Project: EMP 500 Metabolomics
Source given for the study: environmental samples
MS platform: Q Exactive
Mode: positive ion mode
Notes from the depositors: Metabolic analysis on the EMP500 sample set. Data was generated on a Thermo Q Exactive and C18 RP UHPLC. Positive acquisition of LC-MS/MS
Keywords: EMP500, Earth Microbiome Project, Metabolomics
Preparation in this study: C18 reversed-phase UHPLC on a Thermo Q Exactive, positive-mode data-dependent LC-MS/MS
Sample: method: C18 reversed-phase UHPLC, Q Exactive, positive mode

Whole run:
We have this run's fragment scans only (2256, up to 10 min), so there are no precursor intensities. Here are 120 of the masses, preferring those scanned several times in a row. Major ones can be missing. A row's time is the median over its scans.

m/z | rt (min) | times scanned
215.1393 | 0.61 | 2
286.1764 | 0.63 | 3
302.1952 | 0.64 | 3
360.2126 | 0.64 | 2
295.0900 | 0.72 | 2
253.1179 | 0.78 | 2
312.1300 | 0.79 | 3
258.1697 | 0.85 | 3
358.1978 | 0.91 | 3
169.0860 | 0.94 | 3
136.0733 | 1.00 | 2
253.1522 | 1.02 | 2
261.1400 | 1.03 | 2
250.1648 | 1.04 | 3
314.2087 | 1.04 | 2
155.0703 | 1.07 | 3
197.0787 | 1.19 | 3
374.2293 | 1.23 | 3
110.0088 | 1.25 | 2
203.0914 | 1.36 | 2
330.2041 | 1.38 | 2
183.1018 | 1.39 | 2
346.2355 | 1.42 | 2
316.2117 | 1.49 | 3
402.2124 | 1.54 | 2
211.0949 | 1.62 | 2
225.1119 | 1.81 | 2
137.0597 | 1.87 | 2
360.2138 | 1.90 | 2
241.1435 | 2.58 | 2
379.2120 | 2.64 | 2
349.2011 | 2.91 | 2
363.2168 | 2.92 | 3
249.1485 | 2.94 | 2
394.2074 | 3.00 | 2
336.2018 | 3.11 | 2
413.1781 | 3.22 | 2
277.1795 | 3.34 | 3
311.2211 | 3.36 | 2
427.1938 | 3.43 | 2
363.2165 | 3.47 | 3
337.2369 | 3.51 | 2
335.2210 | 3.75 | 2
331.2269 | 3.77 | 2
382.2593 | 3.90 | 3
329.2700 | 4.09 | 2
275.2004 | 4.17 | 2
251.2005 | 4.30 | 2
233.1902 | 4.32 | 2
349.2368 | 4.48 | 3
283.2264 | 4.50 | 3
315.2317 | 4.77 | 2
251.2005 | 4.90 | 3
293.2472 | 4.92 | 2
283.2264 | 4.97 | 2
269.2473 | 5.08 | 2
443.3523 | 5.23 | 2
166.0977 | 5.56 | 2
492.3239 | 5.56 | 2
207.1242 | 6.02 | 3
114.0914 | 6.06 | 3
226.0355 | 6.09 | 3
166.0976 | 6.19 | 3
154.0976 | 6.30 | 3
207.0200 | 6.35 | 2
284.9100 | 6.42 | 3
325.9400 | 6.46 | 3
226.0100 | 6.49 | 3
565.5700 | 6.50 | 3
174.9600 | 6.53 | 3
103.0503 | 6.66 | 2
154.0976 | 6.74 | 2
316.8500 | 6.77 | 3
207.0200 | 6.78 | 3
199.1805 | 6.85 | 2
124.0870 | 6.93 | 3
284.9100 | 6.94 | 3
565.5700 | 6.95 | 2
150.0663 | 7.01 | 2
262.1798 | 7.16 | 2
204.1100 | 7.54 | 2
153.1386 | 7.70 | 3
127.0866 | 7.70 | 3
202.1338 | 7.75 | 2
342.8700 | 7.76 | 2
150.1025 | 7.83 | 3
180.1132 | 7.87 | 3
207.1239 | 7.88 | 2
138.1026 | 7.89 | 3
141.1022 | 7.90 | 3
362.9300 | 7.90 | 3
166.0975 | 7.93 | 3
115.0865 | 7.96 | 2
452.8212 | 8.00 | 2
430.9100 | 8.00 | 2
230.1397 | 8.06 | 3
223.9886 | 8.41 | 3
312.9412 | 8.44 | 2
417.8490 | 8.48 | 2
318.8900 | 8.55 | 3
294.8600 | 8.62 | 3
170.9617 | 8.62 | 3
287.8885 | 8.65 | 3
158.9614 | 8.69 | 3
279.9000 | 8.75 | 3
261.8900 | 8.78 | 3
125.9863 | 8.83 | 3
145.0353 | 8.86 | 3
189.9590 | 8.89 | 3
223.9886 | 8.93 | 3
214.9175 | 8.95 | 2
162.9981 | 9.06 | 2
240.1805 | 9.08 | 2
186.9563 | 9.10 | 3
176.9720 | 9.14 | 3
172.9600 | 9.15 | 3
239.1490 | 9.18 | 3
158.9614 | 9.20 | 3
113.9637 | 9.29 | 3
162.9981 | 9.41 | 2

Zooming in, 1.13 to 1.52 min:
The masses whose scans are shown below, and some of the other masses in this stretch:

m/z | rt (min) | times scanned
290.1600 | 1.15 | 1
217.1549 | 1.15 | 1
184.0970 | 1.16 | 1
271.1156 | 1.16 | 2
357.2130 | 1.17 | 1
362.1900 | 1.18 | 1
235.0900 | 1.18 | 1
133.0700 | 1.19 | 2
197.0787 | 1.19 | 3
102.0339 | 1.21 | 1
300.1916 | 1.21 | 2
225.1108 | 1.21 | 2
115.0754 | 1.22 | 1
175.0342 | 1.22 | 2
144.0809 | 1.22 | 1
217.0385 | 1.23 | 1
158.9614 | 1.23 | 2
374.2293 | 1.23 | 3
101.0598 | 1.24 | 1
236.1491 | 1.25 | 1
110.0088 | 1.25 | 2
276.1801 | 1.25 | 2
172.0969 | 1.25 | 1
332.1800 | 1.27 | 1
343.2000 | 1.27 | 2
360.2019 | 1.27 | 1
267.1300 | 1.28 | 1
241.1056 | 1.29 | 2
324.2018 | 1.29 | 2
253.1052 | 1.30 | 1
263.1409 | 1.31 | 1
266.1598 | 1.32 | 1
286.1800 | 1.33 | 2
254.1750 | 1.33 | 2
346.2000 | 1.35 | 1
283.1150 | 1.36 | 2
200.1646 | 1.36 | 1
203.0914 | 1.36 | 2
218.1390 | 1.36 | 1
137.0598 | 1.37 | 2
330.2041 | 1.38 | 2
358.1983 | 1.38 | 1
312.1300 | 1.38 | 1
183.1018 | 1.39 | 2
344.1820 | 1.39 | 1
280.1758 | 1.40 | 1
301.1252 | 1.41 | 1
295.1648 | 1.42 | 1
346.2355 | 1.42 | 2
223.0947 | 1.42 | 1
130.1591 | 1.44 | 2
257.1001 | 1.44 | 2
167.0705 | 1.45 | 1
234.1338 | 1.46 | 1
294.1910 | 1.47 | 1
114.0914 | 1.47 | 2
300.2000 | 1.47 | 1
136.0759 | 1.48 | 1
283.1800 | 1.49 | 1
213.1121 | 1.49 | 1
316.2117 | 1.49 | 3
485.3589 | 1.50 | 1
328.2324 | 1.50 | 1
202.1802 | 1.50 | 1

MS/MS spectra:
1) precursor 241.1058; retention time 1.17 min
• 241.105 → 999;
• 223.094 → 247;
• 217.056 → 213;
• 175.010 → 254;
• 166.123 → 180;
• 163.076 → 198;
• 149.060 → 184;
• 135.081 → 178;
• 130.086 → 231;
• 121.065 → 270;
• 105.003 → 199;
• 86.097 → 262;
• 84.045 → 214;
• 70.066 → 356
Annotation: Precursor loses H2O to 223.094. Fragments with one fitting formula: 86.097 C5H12N+, 84.045 C4H6NO+, 70.066 C4H8N+. Possible markers: 86.097 (leucine or isoleucine immonium), 84.045 (glutamate or glutamine fragment), 70.066 (proline immonium). No confident formula. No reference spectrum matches.

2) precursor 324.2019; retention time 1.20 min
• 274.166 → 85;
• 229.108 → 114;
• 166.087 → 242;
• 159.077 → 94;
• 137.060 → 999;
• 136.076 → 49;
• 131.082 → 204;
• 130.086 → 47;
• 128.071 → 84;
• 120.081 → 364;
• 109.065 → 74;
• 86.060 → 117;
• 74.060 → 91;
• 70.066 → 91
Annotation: Ion formula probably C14H30NO7+. This ion alone may not settle the call. Estimated probability 0.55.
Peaks:
70.066 C4H8N+
74.060 C3H8NO+
86.060 C4H8NO+
109.065 C7H9O+
120.081 C8H10N+
128.071 C6H10NO2+
130.086 C6H12NO2+
136.076 C8H10NO+
137.060 C8H9O2+
166.087 C9H12NO2+
229.108 C11H17O5+
274.166 C13H24NO5+

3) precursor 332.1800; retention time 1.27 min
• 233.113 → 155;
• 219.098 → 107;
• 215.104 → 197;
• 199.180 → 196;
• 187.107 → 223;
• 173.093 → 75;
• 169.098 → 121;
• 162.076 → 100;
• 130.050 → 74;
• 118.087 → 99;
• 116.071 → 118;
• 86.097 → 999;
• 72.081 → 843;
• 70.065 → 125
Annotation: Tentatively Val-Asp-Val, CC(C)C(N)C(=O)NC(CC(=O)O)C(=O)NC(C(=O)O)C(C)C or a related isomer (C14H25N3O6, [M+H]+). Estimated probability 0.56.
Peaks:
70.065 C4H8N+
72.081 C4H10N+
86.097 C5H12N+
116.071 C5H10NO2+
118.087 C5H12NO2+
130.050 C5H8NO3+
162.076 C6H12NO4+
169.098 C8H13N2O2+
173.093 C7H13N2O3+
187.107 C8H15N2O3+
199.180 C11H23N2O+
215.104 C9H15N2O4+
219.098 C8H15N2O5+
233.113 C9H17N2O5+

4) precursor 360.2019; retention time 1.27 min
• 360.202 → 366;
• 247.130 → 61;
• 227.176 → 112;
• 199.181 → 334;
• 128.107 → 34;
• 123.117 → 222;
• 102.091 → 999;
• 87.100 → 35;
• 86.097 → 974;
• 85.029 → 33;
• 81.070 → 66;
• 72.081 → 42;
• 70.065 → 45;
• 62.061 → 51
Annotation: Fragments with one fitting formula: 123.117 C9H15+, 86.097 C5H12N+, 81.070 C6H9+, 62.061 C2H8NO+. Possible markers: 86.097 (leucine or isoleucine immonium). No confident formula. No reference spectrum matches.

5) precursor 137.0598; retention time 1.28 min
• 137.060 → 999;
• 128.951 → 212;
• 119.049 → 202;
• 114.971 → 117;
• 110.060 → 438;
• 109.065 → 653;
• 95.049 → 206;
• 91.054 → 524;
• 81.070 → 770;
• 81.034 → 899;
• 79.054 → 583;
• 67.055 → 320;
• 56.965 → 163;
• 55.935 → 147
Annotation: Ion formula C8H9O2+; adduct and structure open. Estimated probability 1.00.
Peaks:
67.055 C5H7+
79.054 C6H7+
81.034 C5H5O+
81.070 C6H9+
91.054 C7H7+
95.049 C6H7O+
109.065 C7H9O+
119.049 C8H7O+
137.060 C8H9O2+ precursor

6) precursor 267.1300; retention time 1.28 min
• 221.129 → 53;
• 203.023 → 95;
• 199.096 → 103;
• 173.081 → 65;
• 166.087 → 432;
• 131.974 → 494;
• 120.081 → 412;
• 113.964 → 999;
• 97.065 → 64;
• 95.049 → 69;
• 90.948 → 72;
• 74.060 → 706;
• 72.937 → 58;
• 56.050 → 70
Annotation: Fragments with one fitting formula: 74.060 C3H8NO+, 56.050 C3H6N+. No confident formula. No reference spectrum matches.

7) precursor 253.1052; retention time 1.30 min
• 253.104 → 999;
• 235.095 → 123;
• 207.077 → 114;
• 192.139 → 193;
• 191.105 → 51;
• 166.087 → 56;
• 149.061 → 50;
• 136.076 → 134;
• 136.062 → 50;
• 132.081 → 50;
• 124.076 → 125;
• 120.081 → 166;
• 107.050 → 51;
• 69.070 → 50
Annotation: Precursor loses H2O to 235.095. Fragments with one fitting formula: 132.081 C9H10N+, 120.081 C8H10N+, 69.070 C5H9+. Possible markers: 120.081 (phenylalanine immonium). No confident formula. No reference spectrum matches.

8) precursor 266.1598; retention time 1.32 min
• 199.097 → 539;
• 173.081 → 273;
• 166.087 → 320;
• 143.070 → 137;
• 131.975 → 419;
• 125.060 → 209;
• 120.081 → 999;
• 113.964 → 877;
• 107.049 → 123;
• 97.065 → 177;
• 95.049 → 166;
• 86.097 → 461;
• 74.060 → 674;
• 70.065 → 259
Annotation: Ion formula C11H24NO6+; adduct and structure open. A better scan would help confirm this. Estimated probability 0.90.
Peaks:
95.049 C6H7O+
97.065 C6H9O+
107.049 C7H7O+
125.060 C7H9O2+
143.070 C7H11O3+
166.087 C9H12NO2+
173.081 C8H13O4+
199.097 C10H15O4+

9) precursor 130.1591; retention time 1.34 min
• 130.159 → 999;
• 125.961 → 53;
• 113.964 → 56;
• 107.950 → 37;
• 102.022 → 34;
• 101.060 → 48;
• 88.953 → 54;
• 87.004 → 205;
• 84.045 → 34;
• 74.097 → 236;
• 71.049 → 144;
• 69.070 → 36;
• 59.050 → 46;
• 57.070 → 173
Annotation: Ion formula C8H20N+; adduct and structure open.

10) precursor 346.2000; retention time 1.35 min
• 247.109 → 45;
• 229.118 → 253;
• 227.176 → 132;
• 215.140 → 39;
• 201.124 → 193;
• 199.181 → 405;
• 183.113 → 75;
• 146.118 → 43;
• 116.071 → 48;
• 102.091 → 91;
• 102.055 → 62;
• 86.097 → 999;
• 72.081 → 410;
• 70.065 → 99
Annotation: Ion C15H28N3O6+, likely [M+H]+ of C15H27N3O6; structure open. Estimated probability 0.95.
Peaks:
70.065 C4H8N+
72.081 C4H10N+
86.097 C5H12N+
102.055 C4H8NO2+
102.091 C5H12NO+
116.071 C5H10NO2+
146.118 C7H16NO2+
183.113 C9H15N2O2+
199.181 C11H23N2O+
201.124 C9H17N2O3+
227.176 C12H23N2O2+
229.118 C10H17N2O4+
247.109 C13H15N2O3+

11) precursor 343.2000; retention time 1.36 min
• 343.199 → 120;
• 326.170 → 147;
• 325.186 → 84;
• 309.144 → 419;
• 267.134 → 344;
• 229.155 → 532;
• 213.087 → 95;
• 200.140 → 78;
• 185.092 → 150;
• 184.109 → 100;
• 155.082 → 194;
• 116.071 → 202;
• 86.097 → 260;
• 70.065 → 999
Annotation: Ion C15H27N4O5+, likely [M+H]+ of C15H26N4O5; structure open. Estimated probability 0.95.
Peaks:
70.065 C4H8N+
86.097 C5H12N+
116.071 C5H10NO2+
155.082 C7H11N2O2+
184.109 C8H14N3O2+
185.092 C8H13N2O3+
200.140 C9H18N3O2+
213.087 C9H13N2O4+
229.155 C11H21N2O3+
267.134 C13H19N2O4+
325.186 C15H25N4O4+
326.170 C15H24N3O5+
343.199 C15H27N4O5+ precursor

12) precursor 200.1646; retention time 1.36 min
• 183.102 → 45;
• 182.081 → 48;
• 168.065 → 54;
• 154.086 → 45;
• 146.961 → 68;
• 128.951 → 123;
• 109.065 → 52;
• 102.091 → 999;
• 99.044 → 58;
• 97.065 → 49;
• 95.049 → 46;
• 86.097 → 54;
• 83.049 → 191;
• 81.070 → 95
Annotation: Ion C11H22NO2+, likely [M+H]+ of C11H21NO2; structure open. A better scan would help confirm this. Estimated probability 0.78.
Peaks:
81.070 C6H9+
83.049 C5H7O+
86.097 C5H12N+
95.049 C6H7O+
97.065 C6H9O+
99.044 C5H7O2+
102.091 C5H12NO+
109.065 C7H9O+

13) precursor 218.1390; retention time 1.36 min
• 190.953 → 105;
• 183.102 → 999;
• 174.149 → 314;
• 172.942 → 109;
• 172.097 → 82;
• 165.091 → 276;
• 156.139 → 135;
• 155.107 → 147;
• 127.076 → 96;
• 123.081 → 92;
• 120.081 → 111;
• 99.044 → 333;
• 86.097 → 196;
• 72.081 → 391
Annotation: Ion formula C10H20NO4+; adduct and structure open. Estimated probability 1.00.
Peaks:
99.044 C5H7O2+
123.081 C8H11O+
127.076 C7H11O2+
155.107 C9H15O2+
156.139 C9H18NO+
165.091 C10H13O2+
172.097 C8H14NO3+
174.149 C9H20NO2+
183.102 C10H15O3+

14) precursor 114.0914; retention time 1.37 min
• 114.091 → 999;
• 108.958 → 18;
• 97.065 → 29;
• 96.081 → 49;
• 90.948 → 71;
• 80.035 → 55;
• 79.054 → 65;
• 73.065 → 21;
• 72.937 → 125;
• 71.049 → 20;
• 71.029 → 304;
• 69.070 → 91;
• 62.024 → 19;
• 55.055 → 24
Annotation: Ion formula C6H12NO+; adduct and structure open.

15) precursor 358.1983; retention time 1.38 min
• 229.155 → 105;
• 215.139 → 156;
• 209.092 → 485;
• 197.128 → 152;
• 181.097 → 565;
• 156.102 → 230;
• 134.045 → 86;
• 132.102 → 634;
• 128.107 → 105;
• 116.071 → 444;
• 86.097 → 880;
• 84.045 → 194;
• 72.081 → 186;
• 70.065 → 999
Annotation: Ion C16H28N3O6+, likely [M+H]+ of C16H27N3O6; structure open. Estimated probability 0.96.
Structure candidates for C16H27N3O6 [M+H]+, most likely first:
Glu-Pro-Ile, CCC(C)C(NC(=O)C1CCCN1C(=O)C(N)CCC(=O)O)C(=O)O: 0.15
Glu-Pro-Leu, CC(C)CC(NC(=O)C1CCCN1C(=O)C(N)CCC(=O)O)C(=O)O: 0.08
Glu-Ile-Pro, CCC(C)C(NC(=O)C(N)CCC(=O)O)C(=O)N1CCCC1C(=O)O: 0.06
something else: 0.71
Peaks:
70.065 C4H8N+
72.081 C4H10N+
84.045 C4H6NO+
86.097 C5H12N+
116.071 C5H10NO2+
128.107 C7H14NO+
132.102 C6H14NO2+
134.045 C4H8NO4+
156.102 C8H14NO2+
181.097 C9H13N2O2+
197.128 C10H17N2O2+
209.092 C10H13N2O3+
215.139 C10H19N2O3+
229.155 C11H21N2O3+

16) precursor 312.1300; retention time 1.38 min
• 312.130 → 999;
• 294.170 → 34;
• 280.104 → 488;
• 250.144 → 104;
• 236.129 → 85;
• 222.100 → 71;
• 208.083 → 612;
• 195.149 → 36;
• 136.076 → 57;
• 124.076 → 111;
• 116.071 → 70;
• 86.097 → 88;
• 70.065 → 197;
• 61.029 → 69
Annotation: Precursor loses CH4O to 280.104. Fragments with one fitting formula: 116.071 C5H10NO2+, 86.097 C5H12N+, 70.065 C4H8N+, 61.029 C2H5O2+. Possible markers: 70.065 (proline immonium). Ranked ion formulas (unconfirmed): C12H26NO4S2+, score 0.08. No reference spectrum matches.

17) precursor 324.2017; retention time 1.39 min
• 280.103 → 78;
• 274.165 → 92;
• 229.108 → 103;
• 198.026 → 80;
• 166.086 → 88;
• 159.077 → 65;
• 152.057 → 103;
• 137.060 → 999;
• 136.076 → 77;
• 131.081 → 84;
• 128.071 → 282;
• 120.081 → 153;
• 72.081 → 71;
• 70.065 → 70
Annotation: Ion formula C14H30NO7+; adduct and structure open. A better scan would help confirm this. Estimated probability 0.97.
Peaks:
137.060 C8H9O2+
166.086 C9H12NO2+
229.108 C11H17O5+
274.165 C13H24NO5+

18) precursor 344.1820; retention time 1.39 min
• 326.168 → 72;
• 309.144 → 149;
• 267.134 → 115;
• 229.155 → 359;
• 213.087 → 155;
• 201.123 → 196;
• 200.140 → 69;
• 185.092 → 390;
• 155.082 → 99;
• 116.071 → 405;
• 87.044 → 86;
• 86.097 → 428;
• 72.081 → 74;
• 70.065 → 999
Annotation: Ion C15H26N3O6+, likely [M+H]+ of C15H25N3O6; structure open. Estimated probability 0.95.
Peaks:
70.065 C4H8N+
72.081 C4H10N+
86.097 C5H12N+
87.044 C4H7O2+
116.071 C5H10NO2+
155.082 C7H11N2O2+
185.092 C8H13N2O3+
200.140 C9H18N3O2+
201.123 C9H17N2O3+
213.087 C9H13N2O4+
229.155 C11H21N2O3+
267.134 C13H19N2O4+
309.144 C15H21N2O5+

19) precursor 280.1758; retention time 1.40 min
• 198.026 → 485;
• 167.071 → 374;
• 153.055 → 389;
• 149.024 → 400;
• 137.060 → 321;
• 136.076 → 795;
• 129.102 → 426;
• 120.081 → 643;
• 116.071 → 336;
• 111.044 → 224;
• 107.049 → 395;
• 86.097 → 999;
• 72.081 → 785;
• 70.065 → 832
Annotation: Ion formula probably C12H26NO6+. This ion alone may not settle the call. Estimated probability 0.54.
Peaks:
70.065 C4H8N+
72.081 C4H10N+
86.097 C5H12N+
107.049 C7H7O+
111.044 C6H7O2+
116.071 C5H10NO2+
120.081 C8H10N+
136.076 C8H10NO+
137.060 C8H9O2+
153.055 C8H9O3+
167.071 C9H11O3+

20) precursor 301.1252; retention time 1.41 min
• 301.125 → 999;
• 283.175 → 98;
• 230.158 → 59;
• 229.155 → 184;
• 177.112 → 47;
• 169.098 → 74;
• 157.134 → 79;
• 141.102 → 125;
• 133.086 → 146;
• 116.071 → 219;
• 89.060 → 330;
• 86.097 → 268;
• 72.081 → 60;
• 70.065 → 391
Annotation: Fragments with one fitting formula: 116.071 C5H10NO2+, 89.060 C4H9O2+, 86.097 C5H12N+, 72.081 C4H10N+, 70.065 C4H8N+. Possible markers: 89.060 (polyethylene glycol unit), 86.097 (leucine or isoleucine immonium), 70.065 (proline immonium). Ranked ion formulas (unconfirmed): C9H21N2O9+, score 0.24. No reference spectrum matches.

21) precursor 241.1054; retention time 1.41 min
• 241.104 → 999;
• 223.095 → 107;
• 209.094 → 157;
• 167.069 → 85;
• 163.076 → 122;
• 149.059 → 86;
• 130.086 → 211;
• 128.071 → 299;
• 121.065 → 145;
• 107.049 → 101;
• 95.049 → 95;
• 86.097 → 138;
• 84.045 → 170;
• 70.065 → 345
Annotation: Precursor loses H2O to 223.095. Fragments with one fitting formula: 86.097 C5H12N+, 84.045 C4H6NO+, 70.065 C4H8N+. Possible markers: 86.097 (leucine or isoleucine immonium), 84.045 (glutamate or glutamine fragment), 70.065 (proline immonium). No confident formula. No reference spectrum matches.

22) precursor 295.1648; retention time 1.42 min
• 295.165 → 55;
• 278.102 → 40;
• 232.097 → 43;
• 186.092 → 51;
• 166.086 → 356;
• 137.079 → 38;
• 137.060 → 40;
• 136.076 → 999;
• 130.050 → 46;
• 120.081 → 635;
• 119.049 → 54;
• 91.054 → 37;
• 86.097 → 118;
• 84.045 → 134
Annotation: [M+H]+ of C15H22N2O4. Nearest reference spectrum H-Tyr-Leu-OH, CC(C)CC(NC(=O)C(N)Cc1ccc(O)cc1)C(=O)O; the fit is partial, so an isomer is as likely. Compound class: Organic acids and derivatives / Carboxylic acids and derivatives.
Peaks:
84.045 C4H6NO+
86.097 C5H12N+
91.054 C7H7+
119.049 C8H7O+
120.081 C8H10N+
136.076 C8H10NO+
166.086 C9H12NO2+
295.165 C15H23N2O4+ precursor

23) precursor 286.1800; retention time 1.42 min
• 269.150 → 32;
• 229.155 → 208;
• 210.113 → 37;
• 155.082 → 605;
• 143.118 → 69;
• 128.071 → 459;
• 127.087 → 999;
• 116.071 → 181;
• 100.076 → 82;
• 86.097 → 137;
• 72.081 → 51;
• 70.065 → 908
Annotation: Fragments with one fitting formula: 116.071 C5H10NO2+, 86.097 C5H12N+, 72.081 C4H10N+, 70.065 C4H8N+. Possible markers: 70.065 (proline immonium). No confident formula. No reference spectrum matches.

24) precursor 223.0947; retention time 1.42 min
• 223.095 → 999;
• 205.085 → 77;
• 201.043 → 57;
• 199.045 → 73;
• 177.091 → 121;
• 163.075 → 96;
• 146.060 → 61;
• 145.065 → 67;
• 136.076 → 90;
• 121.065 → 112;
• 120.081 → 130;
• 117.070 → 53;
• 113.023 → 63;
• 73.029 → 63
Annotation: Precursor loses H2O to 205.085. Fragments with one fitting formula: 120.081 C8H10N+, 117.070 C9H9+, 113.023 C5H5O3+, 73.029 C3H5O2+. Possible markers: 120.081 (phenylalanine immonium). No confident formula. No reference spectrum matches.

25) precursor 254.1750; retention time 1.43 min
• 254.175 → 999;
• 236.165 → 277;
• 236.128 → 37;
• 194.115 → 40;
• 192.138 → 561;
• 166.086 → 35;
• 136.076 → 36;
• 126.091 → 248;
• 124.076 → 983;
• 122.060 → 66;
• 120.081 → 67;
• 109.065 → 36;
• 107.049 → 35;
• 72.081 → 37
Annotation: Ion C14H24NO3+, likely [M+H]+ of C14H23NO3; structure open. Estimated probability 0.91.
Peaks:
120.081 C8H10N+
122.060 C7H8NO+
124.076 C7H10NO+
126.091 C7H12NO+
192.138 C12H18NO+
236.165 C14H22NO2+
254.175 C14H24NO3+ precursor

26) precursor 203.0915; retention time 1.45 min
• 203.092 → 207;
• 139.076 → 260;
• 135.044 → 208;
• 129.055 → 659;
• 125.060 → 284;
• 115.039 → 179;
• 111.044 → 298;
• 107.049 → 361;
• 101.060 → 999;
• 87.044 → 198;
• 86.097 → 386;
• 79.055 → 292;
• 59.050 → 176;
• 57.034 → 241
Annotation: Precursor loses CH2O2 + H2O to 139.076, C6H10O4 to 57.034. Fragments with one fitting formula: 115.039 C5H7O3+, 87.044 C4H7O2+, 79.055 C6H7+, 59.050 C3H7O+, 57.034 C3H5O+. No confident formula. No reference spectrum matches.

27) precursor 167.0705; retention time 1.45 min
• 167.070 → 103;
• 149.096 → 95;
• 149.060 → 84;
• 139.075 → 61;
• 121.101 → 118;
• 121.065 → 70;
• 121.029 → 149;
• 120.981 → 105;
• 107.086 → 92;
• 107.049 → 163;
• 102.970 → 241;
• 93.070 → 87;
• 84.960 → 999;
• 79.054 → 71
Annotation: Ion C9H11O3+, likely [M+H]+ of C9H10O3; structure open. Some main peaks are unassigned, so the spectrum may be mixed.

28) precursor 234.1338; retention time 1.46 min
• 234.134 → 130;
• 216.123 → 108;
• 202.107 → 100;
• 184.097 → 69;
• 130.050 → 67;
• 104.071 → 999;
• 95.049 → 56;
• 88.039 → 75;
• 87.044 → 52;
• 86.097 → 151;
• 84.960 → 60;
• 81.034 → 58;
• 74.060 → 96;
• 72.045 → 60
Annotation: Tentatively Methyl pantothenate, COC(=O)CCNC(=O)C(O)C(C)(C)CO (C10H19NO5, [M+H]+). Estimated probability 0.61. Likely class: Carboxylic acids and derivatives.
Structure candidates for C10H19NO5 [M+H]+, most likely first:
Methyl pantothenate, COC(=O)CCNC(=O)C(O)C(C)(C)CO: 0.61
something else: 0.39
Peaks:
72.045 C3H6NO+
74.060 C3H8NO+
81.034 C5H5O+
86.097 C5H12N+
87.044 C4H7O2+
88.039 C3H6NO2+
95.049 C6H7O+
104.071 C4H10NO2+
130.050 C5H8NO3+
184.097 C9H14NO3+
202.107 C9H16NO4+
216.123 C10H18NO4+
234.134 C10H20NO5+ precursor

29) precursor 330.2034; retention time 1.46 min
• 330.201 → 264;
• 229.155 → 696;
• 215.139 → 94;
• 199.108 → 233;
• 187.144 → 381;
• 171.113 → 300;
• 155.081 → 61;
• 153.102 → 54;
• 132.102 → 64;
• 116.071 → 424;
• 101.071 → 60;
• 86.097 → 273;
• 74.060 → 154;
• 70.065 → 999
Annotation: Ion C15H28N3O5+, likely [M+H]+ of C15H27N3O5; structure open. Estimated probability 0.98. Likely class: Carboxylic acids and derivatives.
Structure candidates for C15H27N3O5 [M+H]+, most likely first:
Thr-Ile-Pro, CCC(C)C(NC(=O)C(N)C(C)O)C(=O)N1CCCC1C(=O)O: 0.18
Thr-Pro-Ile, CCC(C)C(NC(=O)C1CCCN1C(=O)C(N)C(C)O)C(=O)O: 0.04
something else: 0.78
Peaks:
70.065 C4H8N+
74.060 C3H8NO+
86.097 C5H12N+
101.071 C4H9N2O+
116.071 C5H10NO2+
132.102 C6H14NO2+
153.102 C8H13N2O+
155.081 C7H11N2O2+
171.113 C8H15N2O2+
187.144 C9H19N2O2+
199.108 C9H15N2O3+
215.139 C10H19N2O3+
229.155 C11H21N2O3+
330.201 C15H28N3O5+ precursor

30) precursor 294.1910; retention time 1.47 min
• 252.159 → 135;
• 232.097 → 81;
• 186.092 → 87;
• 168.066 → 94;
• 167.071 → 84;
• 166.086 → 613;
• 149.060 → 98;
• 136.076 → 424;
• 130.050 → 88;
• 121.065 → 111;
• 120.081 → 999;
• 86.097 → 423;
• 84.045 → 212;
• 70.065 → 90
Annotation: Ion C13H28NO6+, likely [M+H]+ of C13H27NO6; structure open. A better scan would help confirm this. Estimated probability 0.88.
Peaks:
70.065 C4H8N+
84.045 C4H6NO+
86.097 C5H12N+
120.081 C8H10N+
121.065 C8H9O+
130.050 C5H8NO3+
136.076 C8H10NO+
149.060 C9H9O2+

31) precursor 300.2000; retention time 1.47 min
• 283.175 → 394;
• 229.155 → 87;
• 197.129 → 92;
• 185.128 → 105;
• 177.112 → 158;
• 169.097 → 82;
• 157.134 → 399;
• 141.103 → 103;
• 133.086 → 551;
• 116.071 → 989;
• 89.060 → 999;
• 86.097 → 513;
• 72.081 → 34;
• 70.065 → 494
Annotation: Ion formula probably C12H30NO7+. A better scan would help confirm this. Estimated probability 0.75.
Peaks:
89.060 C4H9O2+
133.086 C6H13O3+
283.175 C12H27O7+

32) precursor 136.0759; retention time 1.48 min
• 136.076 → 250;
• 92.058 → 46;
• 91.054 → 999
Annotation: Ion formula C8H10NO+; adduct and structure open. Estimated probability 1.00.
Peaks:
91.054 C7H7+
136.076 C8H10NO+ precursor

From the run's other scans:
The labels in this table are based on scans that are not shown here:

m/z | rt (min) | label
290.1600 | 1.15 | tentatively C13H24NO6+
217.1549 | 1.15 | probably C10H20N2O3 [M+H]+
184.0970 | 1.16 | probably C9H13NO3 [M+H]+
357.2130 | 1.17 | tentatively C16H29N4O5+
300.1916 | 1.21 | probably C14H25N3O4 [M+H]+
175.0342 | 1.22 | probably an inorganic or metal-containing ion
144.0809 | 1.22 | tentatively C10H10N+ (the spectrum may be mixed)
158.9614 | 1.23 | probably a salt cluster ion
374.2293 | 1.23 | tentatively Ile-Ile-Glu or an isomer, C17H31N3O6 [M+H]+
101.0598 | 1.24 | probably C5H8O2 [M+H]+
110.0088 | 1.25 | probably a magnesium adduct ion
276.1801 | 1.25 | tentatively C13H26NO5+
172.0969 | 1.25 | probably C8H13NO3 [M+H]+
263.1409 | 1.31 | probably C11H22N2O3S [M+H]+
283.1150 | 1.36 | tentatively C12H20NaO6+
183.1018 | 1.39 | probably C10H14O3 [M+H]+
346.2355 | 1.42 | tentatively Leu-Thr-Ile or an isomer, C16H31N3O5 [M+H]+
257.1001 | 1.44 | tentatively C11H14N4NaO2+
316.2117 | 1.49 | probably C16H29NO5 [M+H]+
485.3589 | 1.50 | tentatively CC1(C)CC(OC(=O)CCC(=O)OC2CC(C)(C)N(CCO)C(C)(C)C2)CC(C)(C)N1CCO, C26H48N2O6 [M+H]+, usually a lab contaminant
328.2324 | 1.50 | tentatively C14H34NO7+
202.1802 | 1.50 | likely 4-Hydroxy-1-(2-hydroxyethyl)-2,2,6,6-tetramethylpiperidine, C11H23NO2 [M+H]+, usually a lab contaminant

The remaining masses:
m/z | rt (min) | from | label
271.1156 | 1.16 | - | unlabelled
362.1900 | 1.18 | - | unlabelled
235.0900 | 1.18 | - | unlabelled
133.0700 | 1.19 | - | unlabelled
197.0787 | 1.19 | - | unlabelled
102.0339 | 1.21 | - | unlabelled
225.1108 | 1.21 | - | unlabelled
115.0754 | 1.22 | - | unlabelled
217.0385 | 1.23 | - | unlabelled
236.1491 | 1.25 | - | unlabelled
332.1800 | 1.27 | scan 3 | tentatively Val-Asp-Val or an isomer, C14H25N3O6 [M+H]+
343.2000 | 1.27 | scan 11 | probably C15H26N4O5 [M+H]+
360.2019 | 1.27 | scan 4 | unlabelled
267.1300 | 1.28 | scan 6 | unlabelled
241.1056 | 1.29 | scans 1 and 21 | unlabelled
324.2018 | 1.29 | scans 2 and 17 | tentatively C14H30NO7+
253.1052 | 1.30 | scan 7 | unlabelled
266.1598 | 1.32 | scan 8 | probably C11H24NO6+
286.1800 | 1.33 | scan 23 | unlabelled
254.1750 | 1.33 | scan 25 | probably C14H23NO3 [M+H]+
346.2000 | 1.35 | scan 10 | probably C15H27N3O6 [M+H]+
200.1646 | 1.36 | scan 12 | probably C11H21NO2 [M+H]+
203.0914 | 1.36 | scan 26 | unlabelled
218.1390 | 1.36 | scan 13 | C10H20NO4+
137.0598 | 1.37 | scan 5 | C8H9O2+
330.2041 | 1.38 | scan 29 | probably C15H27N3O5 [M+H]+
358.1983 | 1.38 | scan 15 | probably C16H27N3O6 [M+H]+
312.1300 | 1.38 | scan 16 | unlabelled
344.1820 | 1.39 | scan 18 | probably C15H25N3O6 [M+H]+
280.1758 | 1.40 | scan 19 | tentatively C12H26NO6+
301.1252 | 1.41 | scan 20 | unlabelled
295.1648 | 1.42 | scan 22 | tentatively H-Tyr-Leu-OH or an isomer, C15H22N2O4 [M+H]+
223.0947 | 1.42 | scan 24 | unlabelled
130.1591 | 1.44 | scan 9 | probably C8H20N+
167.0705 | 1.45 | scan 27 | probably C9H10O3 [M+H]+ (the spectrum may be mixed)
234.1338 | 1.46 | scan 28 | tentatively Methyl pantothenate, C10H19NO5 [M+H]+
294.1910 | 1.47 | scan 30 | probably C13H27NO6 [M+H]+
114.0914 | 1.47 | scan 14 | probably C6H12NO+
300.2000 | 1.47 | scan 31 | tentatively C12H30NO7+
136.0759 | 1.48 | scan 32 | C8H10NO+
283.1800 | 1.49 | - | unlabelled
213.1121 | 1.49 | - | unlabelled